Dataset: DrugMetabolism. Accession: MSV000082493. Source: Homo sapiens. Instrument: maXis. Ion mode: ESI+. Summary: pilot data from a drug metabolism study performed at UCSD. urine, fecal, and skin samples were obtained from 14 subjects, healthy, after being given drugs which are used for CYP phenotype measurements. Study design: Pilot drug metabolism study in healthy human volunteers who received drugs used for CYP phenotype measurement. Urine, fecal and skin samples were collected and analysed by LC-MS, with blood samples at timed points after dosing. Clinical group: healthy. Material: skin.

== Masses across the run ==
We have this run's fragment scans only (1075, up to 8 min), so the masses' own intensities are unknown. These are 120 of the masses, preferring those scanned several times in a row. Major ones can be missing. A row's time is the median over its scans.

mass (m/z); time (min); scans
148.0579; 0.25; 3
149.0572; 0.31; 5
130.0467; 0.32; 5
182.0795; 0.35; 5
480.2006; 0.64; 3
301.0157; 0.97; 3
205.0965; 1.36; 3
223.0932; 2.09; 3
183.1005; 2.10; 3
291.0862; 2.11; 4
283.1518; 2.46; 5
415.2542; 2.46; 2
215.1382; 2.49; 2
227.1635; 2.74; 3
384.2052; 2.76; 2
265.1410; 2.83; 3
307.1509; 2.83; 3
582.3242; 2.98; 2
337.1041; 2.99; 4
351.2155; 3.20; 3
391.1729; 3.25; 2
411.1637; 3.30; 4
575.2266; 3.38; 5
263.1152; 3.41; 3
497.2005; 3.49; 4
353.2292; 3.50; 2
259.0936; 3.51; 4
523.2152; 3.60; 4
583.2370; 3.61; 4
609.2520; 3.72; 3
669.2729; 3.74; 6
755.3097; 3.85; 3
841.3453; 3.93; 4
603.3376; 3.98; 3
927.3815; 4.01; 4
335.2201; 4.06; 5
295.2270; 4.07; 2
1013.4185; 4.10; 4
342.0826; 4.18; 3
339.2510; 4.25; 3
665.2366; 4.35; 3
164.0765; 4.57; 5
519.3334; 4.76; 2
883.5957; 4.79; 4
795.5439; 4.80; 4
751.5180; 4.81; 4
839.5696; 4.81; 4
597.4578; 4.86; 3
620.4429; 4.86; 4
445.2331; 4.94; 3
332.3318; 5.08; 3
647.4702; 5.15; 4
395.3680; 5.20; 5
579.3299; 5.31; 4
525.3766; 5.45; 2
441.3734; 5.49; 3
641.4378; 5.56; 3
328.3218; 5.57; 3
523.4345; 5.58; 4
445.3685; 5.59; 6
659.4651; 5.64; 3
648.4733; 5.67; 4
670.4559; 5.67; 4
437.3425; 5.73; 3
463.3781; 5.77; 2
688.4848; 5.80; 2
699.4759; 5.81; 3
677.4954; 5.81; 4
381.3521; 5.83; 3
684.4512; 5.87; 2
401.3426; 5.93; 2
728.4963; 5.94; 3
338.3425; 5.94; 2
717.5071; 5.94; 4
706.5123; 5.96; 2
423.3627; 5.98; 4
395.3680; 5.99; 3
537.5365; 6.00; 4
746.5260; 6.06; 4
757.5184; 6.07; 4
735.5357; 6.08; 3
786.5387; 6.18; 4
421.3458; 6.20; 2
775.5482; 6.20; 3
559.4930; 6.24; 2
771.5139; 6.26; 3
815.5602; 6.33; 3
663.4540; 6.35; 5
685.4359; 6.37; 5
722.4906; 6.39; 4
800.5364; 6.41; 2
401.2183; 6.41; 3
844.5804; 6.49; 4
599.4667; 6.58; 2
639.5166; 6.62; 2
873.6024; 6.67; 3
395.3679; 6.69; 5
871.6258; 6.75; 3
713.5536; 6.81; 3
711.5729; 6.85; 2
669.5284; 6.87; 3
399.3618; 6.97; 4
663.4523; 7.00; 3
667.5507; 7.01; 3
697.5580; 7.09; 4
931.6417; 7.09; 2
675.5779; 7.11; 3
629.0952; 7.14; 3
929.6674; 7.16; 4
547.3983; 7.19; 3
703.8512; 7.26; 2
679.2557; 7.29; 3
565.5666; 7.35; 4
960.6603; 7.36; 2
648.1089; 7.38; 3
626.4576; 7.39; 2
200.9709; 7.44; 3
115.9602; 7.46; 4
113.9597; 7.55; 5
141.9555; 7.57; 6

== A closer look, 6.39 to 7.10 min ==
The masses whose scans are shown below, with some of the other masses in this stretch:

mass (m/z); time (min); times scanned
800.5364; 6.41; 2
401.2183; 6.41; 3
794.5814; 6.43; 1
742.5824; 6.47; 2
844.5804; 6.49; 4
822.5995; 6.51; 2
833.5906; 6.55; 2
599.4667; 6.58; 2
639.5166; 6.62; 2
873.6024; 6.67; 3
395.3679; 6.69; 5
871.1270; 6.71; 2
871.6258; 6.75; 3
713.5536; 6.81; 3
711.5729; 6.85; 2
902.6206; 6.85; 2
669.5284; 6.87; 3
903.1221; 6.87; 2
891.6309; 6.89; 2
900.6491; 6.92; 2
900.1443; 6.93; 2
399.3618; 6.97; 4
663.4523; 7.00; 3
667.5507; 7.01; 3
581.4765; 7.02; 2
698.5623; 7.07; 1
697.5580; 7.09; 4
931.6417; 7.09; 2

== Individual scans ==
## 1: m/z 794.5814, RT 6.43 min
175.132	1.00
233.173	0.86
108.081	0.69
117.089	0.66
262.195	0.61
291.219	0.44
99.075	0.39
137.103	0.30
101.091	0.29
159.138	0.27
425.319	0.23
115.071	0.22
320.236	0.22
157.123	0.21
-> Fragments with one fitting formula: 108.081 C7H10N+.

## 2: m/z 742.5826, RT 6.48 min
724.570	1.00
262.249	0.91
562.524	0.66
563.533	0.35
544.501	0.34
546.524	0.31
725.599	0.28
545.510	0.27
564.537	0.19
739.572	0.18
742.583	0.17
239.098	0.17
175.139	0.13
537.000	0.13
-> Likely the lipid HexCer 36:2;O3 (C42H79NO9, [M+H]+). (p = 0.75).
Peak assignments: 262.249 = C18H32N+ | 544.501 = C36H66NO2+ | 546.524 = C36H68NO2+ | 563.533 = C37H71O3+ | 564.537 = C36H70NO3+ | 724.570 = C42H78NO8+ | 742.583 = C42H80NO9+ (precursor)

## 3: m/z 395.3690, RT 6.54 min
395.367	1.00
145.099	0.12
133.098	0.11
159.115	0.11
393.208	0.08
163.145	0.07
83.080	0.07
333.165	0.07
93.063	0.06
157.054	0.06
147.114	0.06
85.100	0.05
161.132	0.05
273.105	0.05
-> Ion formula probably C29H47+. A better scan would help confirm this.

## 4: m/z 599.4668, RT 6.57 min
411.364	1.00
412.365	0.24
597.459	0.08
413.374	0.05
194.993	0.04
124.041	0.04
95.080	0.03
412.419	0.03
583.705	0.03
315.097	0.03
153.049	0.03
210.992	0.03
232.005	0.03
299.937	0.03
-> Ion formula probably C38H63O5+. A better scan would help confirm this. (p = 0.72).
Peak assignments: 411.364 = C29H47O+ | 413.374 = C29H49O+
Candidates for C38H62O5 [M+H]+, with the chance of each: CCC(CCC(C)C1CCC2C3C(=O)C=C4CC(OC(=O)CCCCCCCC(=O)O)CCC4(C)C3CCC12C)C(C)C (in silico) 10% | something else 90%

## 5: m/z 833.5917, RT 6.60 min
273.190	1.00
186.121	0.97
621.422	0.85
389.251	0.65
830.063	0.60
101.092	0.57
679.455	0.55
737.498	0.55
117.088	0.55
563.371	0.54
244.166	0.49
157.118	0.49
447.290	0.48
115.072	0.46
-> Tentatively the lipid PC 40:7 (C48H82NO8P, [M+H]+). The selected precursor is its M+1 isotope peak. (p = 0.59)

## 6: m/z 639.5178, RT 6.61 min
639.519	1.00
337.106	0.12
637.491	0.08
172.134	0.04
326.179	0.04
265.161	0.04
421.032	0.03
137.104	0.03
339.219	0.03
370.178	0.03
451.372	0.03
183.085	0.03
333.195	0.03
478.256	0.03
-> Fragments with one fitting formula: 172.134 C9H18NO2+.

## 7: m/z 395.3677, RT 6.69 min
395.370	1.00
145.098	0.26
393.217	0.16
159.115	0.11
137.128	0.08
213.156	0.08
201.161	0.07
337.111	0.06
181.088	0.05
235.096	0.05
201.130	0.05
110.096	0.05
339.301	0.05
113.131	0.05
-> Ion formula probably C29H47+. A better scan would help confirm this.

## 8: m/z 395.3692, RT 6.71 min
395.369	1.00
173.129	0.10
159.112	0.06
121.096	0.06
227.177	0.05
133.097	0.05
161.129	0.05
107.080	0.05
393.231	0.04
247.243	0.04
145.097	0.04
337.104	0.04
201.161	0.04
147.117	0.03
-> Ion formula probably C29H47+. A better scan would help confirm this.

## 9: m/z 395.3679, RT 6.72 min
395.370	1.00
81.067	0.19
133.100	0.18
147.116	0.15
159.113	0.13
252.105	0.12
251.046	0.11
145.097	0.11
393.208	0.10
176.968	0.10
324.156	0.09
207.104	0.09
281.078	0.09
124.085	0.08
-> Ion formula probably C29H47+. A better scan would help confirm this.

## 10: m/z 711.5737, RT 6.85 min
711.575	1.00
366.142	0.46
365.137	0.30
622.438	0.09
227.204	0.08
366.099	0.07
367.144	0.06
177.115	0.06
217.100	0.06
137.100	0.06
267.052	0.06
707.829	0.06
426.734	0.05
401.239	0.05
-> Ion formula probably C42H79O8+. Another ion of the same compound would help confirm this.

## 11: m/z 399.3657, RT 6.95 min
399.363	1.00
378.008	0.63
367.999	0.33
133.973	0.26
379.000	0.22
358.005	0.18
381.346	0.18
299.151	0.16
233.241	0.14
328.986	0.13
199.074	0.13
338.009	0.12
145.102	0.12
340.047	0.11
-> Ion formula probably C28H47O+. A better scan would help confirm this.

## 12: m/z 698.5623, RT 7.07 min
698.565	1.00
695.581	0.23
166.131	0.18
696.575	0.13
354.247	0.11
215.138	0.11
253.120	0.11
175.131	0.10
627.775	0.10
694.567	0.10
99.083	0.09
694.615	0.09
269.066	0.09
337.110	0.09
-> Ion formula probably C44H74NO5+. The selected precursor is its M+2 isotope peak.

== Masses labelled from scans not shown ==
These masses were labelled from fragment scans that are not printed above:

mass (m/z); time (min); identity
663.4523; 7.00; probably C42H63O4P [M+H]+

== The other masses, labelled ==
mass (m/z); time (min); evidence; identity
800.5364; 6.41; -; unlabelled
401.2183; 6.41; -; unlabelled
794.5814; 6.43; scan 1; unlabelled
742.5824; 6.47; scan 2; likely HexCer 36:2;O3, C42H79NO9 [M+H]+
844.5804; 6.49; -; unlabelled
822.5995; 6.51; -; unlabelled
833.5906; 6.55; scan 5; perhaps an isotope peak of C48H83NO8P+
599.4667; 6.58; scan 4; tentatively C38H63O5+
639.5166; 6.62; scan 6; unlabelled
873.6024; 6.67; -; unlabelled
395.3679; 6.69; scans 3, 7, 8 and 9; tentatively C29H47+
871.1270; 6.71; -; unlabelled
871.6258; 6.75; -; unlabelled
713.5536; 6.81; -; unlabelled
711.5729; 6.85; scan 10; tentatively C42H79O8+
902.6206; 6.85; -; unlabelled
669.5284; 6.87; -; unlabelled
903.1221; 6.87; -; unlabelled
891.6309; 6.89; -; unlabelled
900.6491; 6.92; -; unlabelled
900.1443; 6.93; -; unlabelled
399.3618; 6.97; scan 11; tentatively C28H47O+
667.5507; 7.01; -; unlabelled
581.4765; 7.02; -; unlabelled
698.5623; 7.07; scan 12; perhaps an isotope peak of C44H74NO5+
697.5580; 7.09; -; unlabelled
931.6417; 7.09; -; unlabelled